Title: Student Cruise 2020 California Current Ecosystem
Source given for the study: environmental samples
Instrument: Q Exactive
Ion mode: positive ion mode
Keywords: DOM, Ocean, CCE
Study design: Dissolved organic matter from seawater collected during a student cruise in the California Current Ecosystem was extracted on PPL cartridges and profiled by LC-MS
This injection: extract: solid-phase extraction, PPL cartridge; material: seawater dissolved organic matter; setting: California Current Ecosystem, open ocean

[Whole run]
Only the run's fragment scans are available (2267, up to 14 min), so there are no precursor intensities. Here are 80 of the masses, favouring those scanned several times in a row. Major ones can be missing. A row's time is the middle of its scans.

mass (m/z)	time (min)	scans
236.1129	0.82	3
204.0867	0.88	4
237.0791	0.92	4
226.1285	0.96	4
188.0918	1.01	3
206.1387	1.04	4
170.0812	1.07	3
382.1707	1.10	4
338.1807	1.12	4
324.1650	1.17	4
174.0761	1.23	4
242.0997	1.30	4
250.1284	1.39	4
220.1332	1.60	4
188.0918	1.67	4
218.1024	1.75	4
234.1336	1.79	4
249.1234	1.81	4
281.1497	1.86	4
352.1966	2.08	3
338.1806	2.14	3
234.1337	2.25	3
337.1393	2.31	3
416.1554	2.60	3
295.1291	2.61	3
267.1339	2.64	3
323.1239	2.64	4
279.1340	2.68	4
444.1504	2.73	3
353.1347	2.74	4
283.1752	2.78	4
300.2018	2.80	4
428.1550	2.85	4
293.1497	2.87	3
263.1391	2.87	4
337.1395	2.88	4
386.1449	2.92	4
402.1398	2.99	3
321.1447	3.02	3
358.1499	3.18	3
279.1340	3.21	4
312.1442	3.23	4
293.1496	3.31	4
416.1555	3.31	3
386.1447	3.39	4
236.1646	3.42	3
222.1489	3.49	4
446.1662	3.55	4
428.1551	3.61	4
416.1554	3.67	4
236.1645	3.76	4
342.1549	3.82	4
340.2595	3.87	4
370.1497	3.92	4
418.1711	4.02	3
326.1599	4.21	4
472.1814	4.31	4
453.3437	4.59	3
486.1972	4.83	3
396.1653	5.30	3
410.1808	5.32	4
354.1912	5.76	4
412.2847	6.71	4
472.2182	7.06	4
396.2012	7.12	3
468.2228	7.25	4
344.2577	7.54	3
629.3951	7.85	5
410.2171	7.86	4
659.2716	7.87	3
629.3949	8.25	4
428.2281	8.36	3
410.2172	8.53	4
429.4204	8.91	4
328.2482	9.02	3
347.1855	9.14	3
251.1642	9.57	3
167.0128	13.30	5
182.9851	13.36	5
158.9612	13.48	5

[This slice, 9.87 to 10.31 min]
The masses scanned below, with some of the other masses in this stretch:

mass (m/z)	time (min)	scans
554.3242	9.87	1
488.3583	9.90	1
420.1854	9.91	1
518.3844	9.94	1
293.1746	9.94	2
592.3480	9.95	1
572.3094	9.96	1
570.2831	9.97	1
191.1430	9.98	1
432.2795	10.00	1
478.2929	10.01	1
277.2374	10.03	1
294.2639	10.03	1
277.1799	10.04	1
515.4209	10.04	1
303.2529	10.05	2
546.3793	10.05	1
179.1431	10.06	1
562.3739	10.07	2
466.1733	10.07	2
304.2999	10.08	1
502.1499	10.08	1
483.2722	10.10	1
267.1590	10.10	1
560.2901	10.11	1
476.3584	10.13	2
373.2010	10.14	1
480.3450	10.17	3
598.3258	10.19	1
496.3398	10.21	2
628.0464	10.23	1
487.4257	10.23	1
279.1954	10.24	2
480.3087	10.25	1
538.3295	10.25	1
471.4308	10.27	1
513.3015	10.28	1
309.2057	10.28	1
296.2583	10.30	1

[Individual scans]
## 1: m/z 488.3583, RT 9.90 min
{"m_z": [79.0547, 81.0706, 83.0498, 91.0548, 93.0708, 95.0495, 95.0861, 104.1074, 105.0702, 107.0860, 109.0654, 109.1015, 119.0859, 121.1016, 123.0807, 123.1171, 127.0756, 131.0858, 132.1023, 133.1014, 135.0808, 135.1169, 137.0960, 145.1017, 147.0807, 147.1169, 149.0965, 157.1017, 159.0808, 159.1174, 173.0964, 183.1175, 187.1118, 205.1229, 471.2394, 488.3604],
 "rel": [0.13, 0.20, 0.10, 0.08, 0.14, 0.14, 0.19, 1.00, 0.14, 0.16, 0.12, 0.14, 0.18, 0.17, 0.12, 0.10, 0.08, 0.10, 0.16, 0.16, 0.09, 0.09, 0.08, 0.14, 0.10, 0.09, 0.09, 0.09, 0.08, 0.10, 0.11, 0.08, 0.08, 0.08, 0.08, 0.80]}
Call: [M+H]+ of C26H49NO7; probably CCCCCCC=CCCCCCCCC(=O)OCC(O)COC(OCC[N+](C)(C)C)C(=O)[O-] or a near isomer. This scan alone may not settle the call. (p = 0.71).
Fragment ions: 79.0547 C6H7+ | 81.0706 C6H9+ | 83.0498 C5H7O+ | 91.0548 C7H7+ | 93.0708 C7H9+ | 95.0495 C6H7O+ | 95.0861 C7H11+ | 104.1074 C5H14NO+ | 105.0702 C8H9+ | 107.0860 C8H11+ | 109.0654 C7H9O+ | 109.1015 C8H13+ | 119.0859 C9H11+ | 121.1016 C9H13+ | 123.0807 C8H11O+ | 123.1171 C9H15+ | 127.0756 C7H11O2+ | 131.0858 C10H11+ | 132.1023 C6H14NO2+ | 133.1014 C10H13+ | 135.0808 C9H11O+ | 135.1169 C10H15+ | 137.0960 C9H13O+ | 145.1017 C11H13+ | 147.0807 C10H11O+ | 147.1169 C11H15+ | 149.0965 C10H13O+ | 157.1017 C12H13+ | 159.0808 C11H11O+ | 159.1174 C12H15+ | 173.0964 C12H13O+ | 183.1175 C14H15+ | 187.1118 C13H15O+ | 205.1229 C13H17O2+ | 488.3604 C26H50NO7+ (precursor)

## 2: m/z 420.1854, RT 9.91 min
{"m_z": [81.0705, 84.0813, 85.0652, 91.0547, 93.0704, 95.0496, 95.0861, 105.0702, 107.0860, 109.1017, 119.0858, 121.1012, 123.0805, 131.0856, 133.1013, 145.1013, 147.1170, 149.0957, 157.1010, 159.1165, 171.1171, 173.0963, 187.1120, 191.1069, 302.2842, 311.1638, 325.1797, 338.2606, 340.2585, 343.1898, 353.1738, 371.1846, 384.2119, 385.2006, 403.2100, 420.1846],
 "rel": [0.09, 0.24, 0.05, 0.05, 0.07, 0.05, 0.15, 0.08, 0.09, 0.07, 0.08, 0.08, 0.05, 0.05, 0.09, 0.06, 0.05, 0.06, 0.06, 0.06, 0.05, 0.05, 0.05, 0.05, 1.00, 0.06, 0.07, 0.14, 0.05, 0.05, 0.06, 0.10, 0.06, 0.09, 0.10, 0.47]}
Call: Fragments with one fitting formula: 145.1013 C11H13+, 133.1013 C10H13+, 123.0805 C8H11O+, 121.1012 C9H13+, 119.0858 C9H11+, 109.1017 C8H13+, 107.0860 C8H11+, 105.0702 C8H9+, 95.0861 C7H11+, 95.0496 C6H7O+, 93.0704 C7H9+, 91.0547 C7H7+, 84.0813 C5H10N+, 81.0705 C6H9+.

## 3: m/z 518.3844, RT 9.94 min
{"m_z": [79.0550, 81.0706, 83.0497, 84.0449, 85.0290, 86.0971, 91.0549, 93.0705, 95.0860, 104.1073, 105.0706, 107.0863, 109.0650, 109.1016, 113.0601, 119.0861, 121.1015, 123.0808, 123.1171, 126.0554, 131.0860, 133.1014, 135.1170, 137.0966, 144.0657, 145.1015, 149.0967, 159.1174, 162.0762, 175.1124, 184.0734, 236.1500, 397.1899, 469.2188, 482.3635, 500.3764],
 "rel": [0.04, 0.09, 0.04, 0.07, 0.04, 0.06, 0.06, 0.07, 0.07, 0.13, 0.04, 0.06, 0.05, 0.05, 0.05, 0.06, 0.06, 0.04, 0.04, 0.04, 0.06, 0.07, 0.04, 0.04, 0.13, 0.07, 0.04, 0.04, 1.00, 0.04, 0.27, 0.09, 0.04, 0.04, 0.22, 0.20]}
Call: Best ion formula, uncertain: C31H52NO5+. (p = 0.71).
Fragment ions: 79.0550 C6H7+ | 81.0706 C6H9+ | 83.0497 C5H7O+ | 84.0449 C4H6NO+ | 86.0971 C5H12N+ | 91.0549 C7H7+ | 93.0705 C7H9+ | 95.0860 C7H11+ | 104.1073 C5H14NO+ | 105.0706 C8H9+ | 107.0863 C8H11+ | 109.0650 C7H9O+ | 109.1016 C8H13+ | 113.0601 C6H9O2+ | 119.0861 C9H11+ | 121.1015 C9H13+ | 123.0808 C8H11O+ | 131.0860 C10H11+ | 133.1014 C10H13+ | 135.1170 C10H15+ | 144.0657 C6H10NO3+ | 145.1015 C11H13+ | 149.0967 C10H13O+ | 162.0762 C6H12NO4+ | 236.1500 C10H22NO5+ | 482.3635 C31H48NO3+ | 500.3764 C31H50NO4+
Candidates for C31H51NO5 [M+H]+, with the chance of each: CCCCCC(O)C=CC(CCc1ccccc1)=C(CCCCC(CCC(=O)O)NCC)CC(O)CO (0.18) | other (0.82)

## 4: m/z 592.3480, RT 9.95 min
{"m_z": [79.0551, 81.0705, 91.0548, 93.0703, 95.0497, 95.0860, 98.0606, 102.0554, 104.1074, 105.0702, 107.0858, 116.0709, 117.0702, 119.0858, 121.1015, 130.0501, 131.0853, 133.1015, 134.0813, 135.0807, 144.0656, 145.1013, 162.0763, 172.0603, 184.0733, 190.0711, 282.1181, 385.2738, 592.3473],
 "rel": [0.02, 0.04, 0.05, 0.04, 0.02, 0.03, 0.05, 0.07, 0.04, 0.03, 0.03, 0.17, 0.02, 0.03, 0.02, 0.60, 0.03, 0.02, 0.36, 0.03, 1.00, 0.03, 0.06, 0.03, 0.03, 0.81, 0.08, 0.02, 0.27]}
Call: Best ion formula, uncertain: C32H50NO9+. This scan alone may not settle the call. (p = 0.81).
Fragment ions: 91.0548 C7H7+ | 93.0703 C7H9+ | 98.0606 C5H8NO+ | 102.0554 C4H8NO2+ | 104.1074 C5H14NO+ | 116.0709 C5H10NO2+ | 130.0501 C5H8NO3+ | 134.0813 C5H12NO3+ | 144.0656 C6H10NO3+ | 162.0763 C6H12NO4+ | 190.0711 C7H12NO5+ | 592.3473 C32H50NO9+ (precursor)

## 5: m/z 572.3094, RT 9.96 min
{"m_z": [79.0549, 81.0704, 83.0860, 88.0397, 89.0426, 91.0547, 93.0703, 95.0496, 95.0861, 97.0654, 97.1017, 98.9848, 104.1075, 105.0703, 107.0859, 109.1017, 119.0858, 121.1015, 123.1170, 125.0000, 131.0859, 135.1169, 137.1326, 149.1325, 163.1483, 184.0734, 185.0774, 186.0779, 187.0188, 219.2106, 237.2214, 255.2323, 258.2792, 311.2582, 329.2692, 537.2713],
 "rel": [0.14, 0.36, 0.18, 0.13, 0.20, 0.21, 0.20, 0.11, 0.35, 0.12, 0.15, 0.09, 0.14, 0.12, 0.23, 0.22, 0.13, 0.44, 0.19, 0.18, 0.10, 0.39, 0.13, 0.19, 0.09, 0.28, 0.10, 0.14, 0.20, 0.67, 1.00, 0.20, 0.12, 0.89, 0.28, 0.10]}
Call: Probably SQMG 16:1, C25H46O11S, as [M+NH4]+. (p = 0.76).
Fragment ions: 79.0549 C6H7+ | 81.0704 C6H9+ | 83.0860 C6H11+ | 89.0426 C4H9S+ | 91.0547 C7H7+ | 93.0703 C7H9+ | 95.0496 C6H7O+ | 95.0861 C7H11+ | 97.0654 C6H9O+ | 97.1017 C7H13+ | 105.0703 C8H9+ | 107.0859 C8H11+ | 109.1017 C8H13+ | 119.0858 C9H11+ | 121.1015 C9H13+ | 123.1170 C9H15+ | 131.0859 C10H11+ | 135.1169 C10H15+ | 137.1326 C10H17+ | 149.1325 C11H17+ | 163.1483 C12H19+ | 219.2106 C16H27+ | 237.2214 C16H29O+ | 255.2323 C16H31O2+ | 258.2792 C16H36NO+ | 329.2692 C19H37O4+

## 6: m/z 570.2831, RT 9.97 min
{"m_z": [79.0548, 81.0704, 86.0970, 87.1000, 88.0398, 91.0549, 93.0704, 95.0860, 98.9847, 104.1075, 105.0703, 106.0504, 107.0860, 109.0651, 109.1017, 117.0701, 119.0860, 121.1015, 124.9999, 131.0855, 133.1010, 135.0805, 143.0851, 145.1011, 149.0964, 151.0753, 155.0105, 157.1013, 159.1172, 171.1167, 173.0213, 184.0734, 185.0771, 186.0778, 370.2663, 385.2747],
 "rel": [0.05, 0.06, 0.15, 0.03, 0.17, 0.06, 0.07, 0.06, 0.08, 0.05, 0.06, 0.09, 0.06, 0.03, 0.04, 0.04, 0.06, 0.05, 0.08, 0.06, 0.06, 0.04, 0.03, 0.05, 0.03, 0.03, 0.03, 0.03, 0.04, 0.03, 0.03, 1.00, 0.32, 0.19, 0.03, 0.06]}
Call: Probably LPS 22:6, C28H44NO9P, as [M+H]+. (p = 0.80).
Fragment ions: 79.0548 C6H7+ | 81.0704 C6H9+ | 86.0970 C5H12N+ | 88.0398 C3H6NO2+ | 91.0549 C7H7+ | 93.0704 C7H9+ | 95.0860 C7H11+ | 98.9847 H4O4P+ | 104.1075 C5H14NO+ | 105.0703 C8H9+ | 106.0504 C3H8NO3+ | 107.0860 C8H11+ | 117.0701 C9H9+ | 119.0860 C9H11+ | 121.1015 C9H13+ | 124.9999 C2H6O4P+ | 131.0855 C10H11+ | 133.1010 C10H13+ | 145.1011 C11H13+ | 159.1172 C12H15+ | 184.0734 C5H15NO4P+ | 385.2747 C25H37O3+

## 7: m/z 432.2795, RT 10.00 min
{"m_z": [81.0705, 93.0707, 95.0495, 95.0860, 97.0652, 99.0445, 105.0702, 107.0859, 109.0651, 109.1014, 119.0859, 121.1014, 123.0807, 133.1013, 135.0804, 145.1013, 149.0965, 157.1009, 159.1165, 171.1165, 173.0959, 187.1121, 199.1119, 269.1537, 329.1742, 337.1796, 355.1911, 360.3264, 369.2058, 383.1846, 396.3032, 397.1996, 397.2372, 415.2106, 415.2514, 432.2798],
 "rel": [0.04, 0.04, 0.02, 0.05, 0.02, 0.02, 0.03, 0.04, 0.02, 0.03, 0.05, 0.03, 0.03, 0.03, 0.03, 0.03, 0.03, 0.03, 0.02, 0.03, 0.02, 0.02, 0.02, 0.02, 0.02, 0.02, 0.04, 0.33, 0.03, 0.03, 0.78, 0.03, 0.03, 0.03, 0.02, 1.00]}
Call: Precursor loses HCl to 396.3032. Fragments with one fitting formula: 119.0859 C9H11+, 107.0859 C8H11+, 95.0860 C7H11+, 93.0707 C7H9+.

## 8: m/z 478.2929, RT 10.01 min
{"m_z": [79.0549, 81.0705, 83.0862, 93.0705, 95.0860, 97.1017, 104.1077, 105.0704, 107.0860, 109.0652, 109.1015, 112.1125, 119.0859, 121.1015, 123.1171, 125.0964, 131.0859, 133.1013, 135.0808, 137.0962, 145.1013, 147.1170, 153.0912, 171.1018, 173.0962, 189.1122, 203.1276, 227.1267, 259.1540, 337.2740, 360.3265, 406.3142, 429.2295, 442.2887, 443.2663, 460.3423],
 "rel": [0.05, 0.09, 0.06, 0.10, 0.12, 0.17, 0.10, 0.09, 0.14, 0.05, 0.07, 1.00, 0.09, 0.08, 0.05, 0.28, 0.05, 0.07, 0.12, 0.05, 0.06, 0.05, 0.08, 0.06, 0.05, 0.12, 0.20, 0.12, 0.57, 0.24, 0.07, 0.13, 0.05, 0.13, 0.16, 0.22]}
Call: Tentatively the lipid LPE 18:2 (C23H44NO7P, [M+H]+). This scan alone may not settle the call. (p = 0.54).
Fragment ions: 79.0549 C6H7+ | 81.0705 C6H9+ | 83.0862 C6H11+ | 93.0705 C7H9+ | 95.0860 C7H11+ | 97.1017 C7H13+ | 104.1077 C5H14NO+ | 105.0704 C8H9+ | 107.0860 C8H11+ | 109.0652 C7H9O+ | 109.1015 C8H13+ | 112.1125 C7H14N+ | 119.0859 C9H11+ | 121.1015 C9H13+ | 123.1171 C9H15+ | 125.0964 C8H13O+ | 131.0859 C10H11+ | 133.1013 C10H13+ | 135.0808 C9H11O+ | 137.0962 C9H13O+ | 145.1013 C11H13+ | 147.1170 C11H15+ | 153.0912 C9H13O2+ | 171.1018 C9H15O3+ | 173.0962 C12H13O+ | 189.1122 C9H17O4+ | 203.1276 C10H19O4+ | 337.2740 C21H37O3+

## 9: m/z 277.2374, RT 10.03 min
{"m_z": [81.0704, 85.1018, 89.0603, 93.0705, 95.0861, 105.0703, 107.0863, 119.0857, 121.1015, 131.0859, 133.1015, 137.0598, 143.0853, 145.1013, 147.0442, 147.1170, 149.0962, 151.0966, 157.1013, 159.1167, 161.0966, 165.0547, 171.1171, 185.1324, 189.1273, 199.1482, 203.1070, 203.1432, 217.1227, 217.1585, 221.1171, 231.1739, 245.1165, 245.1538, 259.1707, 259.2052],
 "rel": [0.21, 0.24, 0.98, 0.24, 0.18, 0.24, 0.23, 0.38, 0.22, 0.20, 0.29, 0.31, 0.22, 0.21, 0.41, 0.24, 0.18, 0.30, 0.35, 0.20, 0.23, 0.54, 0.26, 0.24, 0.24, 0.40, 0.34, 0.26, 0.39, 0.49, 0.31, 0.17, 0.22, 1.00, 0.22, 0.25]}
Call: Composition C15H33O4+; not identified further.

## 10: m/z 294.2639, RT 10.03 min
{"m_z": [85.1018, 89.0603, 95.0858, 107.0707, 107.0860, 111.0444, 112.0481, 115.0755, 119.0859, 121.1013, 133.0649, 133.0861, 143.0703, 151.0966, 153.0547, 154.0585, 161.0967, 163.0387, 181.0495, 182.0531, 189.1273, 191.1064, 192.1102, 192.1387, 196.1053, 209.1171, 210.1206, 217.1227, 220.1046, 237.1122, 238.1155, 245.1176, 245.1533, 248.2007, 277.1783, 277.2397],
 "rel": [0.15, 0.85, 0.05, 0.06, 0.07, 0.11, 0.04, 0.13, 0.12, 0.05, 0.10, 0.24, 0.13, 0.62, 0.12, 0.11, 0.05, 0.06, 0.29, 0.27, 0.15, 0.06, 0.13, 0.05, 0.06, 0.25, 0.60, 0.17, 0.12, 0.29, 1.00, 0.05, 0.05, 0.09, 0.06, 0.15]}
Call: Composition C15H36NO4+; not identified further. Some main peaks are unassigned, so the spectrum may be mixed.

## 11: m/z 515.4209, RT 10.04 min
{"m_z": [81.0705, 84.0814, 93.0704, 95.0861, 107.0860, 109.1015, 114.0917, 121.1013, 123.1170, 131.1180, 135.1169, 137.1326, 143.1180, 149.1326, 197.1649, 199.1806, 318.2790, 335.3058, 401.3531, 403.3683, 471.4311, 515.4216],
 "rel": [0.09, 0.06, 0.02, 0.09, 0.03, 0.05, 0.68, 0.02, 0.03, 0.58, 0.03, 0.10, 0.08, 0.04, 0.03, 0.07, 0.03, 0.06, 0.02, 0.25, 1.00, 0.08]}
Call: Likely formula C32H54N2O3 ([M+H]+, ion C32H55N2O3+). (p = 0.94).
Fragment ions: 81.0705 C6H9+ | 84.0814 C5H10N+ | 95.0861 C7H11+ | 109.1015 C8H13+ | 114.0917 C6H12NO+ | 131.1180 C6H15N2O+ | 137.1326 C10H17+ | 143.1180 C7H15N2O+ | 149.1326 C11H17+ | 199.1806 C11H23N2O+ | 515.4216 C32H55N2O3+ (precursor)

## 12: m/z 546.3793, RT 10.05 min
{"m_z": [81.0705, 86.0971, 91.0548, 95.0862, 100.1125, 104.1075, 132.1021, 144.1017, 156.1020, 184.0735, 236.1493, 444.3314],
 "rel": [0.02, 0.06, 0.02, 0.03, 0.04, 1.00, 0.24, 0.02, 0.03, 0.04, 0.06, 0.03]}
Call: Best ion formula, uncertain: C32H52NO6+. This scan alone may not settle the call. (p = 0.87).
Fragment ions: 86.0971 C5H12N+ | 100.1125 C6H14N+ | 104.1075 C5H14NO+ | 132.1021 C6H14NO2+ | 236.1493 C10H22NO5+

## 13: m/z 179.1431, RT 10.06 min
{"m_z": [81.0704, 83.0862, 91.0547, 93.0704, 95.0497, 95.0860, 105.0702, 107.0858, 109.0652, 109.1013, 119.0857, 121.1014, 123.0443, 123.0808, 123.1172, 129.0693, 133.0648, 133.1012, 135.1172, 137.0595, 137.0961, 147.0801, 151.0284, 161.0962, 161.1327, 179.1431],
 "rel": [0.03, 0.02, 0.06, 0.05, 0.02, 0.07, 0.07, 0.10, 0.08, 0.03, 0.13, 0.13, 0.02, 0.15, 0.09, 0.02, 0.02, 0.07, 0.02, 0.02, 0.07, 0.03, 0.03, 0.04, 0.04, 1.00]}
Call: Likely formula C12H18O ([M+H]+, ion C12H19O+). (p = 0.77).
Fragment ions: 81.0704 C6H9+ | 83.0862 C6H11+ | 91.0547 C7H7+ | 93.0704 C7H9+ | 95.0497 C6H7O+ | 95.0860 C7H11+ | 105.0702 C8H9+ | 107.0858 C8H11+ | 109.0652 C7H9O+ | 109.1013 C8H13+ | 119.0857 C9H11+ | 121.1014 C9H13+ | 123.0808 C8H11O+ | 123.1172 C9H15+ | 133.1012 C10H13+ | 135.1172 C10H15+ | 137.0961 C9H13O+ | 161.1327 C12H17+ | 179.1431 C12H19O+ (precursor)

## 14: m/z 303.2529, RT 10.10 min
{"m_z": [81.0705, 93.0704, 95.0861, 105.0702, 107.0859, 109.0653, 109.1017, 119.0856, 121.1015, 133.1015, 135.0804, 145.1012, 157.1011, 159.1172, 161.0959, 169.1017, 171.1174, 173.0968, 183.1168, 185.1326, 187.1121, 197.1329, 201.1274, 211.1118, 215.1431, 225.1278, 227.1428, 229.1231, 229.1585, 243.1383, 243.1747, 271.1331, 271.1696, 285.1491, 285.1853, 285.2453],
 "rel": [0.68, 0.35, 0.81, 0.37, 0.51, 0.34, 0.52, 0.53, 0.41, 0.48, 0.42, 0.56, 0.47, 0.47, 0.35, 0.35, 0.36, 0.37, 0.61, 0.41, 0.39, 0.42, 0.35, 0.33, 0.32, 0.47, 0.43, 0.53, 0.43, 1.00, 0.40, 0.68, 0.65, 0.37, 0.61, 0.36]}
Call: Likely formula C17H34O4 ([M+H]+, ion C17H35O4+).

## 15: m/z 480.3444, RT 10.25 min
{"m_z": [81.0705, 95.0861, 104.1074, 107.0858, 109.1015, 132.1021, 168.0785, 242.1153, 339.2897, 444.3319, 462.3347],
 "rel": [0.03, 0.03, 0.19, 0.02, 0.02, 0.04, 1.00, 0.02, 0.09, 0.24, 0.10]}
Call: Composition C24H51NO6P+; not identified further. (p = 1.00).
Fragment ions: 104.1074 C5H14NO+ | 132.1021 C6H14NO2+ | 168.0785 C5H15NO3P+ | 339.2897 C21H39O3+ | 462.3347 C24H49NO5P+
Candidates for C24H50NO6P [M+H]+, with the chance of each: CCCCCCCCCCCCCCCC(=O)OCC(O)COP([O-])OCC[N+](C)(C)C (0.28) | CCCCCCCCCCCCCCCC(=O)OCC(O)COP(=O)([O-])CC[N+](C)(C)C (0.07) | other (0.65)

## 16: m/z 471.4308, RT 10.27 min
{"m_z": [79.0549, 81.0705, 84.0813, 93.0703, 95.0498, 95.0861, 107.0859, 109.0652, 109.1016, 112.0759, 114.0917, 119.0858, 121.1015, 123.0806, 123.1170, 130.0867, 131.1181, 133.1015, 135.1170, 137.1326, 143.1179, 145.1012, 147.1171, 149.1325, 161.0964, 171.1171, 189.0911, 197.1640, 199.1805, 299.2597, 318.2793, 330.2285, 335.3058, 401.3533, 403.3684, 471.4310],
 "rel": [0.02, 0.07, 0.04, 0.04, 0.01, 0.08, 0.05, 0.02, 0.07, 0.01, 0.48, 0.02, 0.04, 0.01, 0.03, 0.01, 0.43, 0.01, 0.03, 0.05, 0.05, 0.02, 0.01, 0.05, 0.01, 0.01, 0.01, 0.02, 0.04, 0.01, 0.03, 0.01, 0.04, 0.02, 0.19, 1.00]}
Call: Likely formula C31H54N2O ([M+H]+, ion C31H55N2O+). (p = 0.97).
Fragment ions: 81.0705 C6H9+ | 84.0813 C5H10N+ | 93.0703 C7H9+ | 95.0861 C7H11+ | 107.0859 C8H11+ | 109.1016 C8H13+ | 114.0917 C6H12NO+ | 121.1015 C9H13+ | 123.1170 C9H15+ | 131.1181 C6H15N2O+ | 135.1170 C10H15+ | 137.1326 C10H17+ | 143.1179 C7H15N2O+ | 149.1325 C11H17+ | 199.1805 C11H23N2O+ | 471.4310 C31H55N2O+ (precursor)
Candidates for C31H54N2O [M+H]+, with the chance of each: CC(=O)NCCCCN(CC=C(C)C)CC=C(C)CCC=C(C)CCC=C(C)CCC=C(C)C (in silico) (0.10) | other (0.90)

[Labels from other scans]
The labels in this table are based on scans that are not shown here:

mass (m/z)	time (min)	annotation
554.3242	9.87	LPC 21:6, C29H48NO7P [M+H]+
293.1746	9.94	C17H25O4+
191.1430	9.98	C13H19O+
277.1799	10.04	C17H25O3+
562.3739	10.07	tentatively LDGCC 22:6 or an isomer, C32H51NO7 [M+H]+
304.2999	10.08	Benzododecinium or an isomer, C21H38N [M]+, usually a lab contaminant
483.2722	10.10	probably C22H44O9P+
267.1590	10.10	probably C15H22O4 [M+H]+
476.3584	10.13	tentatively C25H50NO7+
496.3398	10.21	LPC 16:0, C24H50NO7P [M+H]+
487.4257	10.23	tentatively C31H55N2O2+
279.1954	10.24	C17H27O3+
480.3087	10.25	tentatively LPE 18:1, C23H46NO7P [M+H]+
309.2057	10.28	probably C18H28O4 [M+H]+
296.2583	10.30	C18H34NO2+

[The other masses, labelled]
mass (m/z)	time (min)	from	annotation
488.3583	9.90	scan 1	likely CCCCCCC=CCCCCCCCC(=O)OCC(O)COC(OCC[N+](C)(C)C)C(=O)[O-] or an isomer, C26H49NO7 [M+H]+
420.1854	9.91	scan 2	not assigned
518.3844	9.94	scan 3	tentatively C31H52NO5+
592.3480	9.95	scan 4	tentatively C32H50NO9+
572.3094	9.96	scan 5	likely SQMG 16:1, C25H46O11S [M+NH4]+
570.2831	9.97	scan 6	likely LPS 22:6, C28H44NO9P [M+H]+
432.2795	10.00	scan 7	not assigned
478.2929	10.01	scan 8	tentatively LPE 18:2, C23H44NO7P [M+H]+
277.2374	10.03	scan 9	probably C15H33O4+
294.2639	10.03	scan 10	probably C15H36NO4+ (the spectrum may be mixed)
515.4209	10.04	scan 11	probably C32H54N2O3 [M+H]+
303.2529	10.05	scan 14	probably C17H34O4 [M+H]+
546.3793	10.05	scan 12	tentatively C32H52NO6+
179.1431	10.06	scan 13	probably C12H18O [M+H]+
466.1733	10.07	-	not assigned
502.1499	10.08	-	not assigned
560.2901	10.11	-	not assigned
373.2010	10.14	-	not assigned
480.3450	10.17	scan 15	C24H51NO6P+
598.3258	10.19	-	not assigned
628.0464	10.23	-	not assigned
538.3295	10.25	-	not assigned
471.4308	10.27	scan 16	probably C31H54N2O [M+H]+
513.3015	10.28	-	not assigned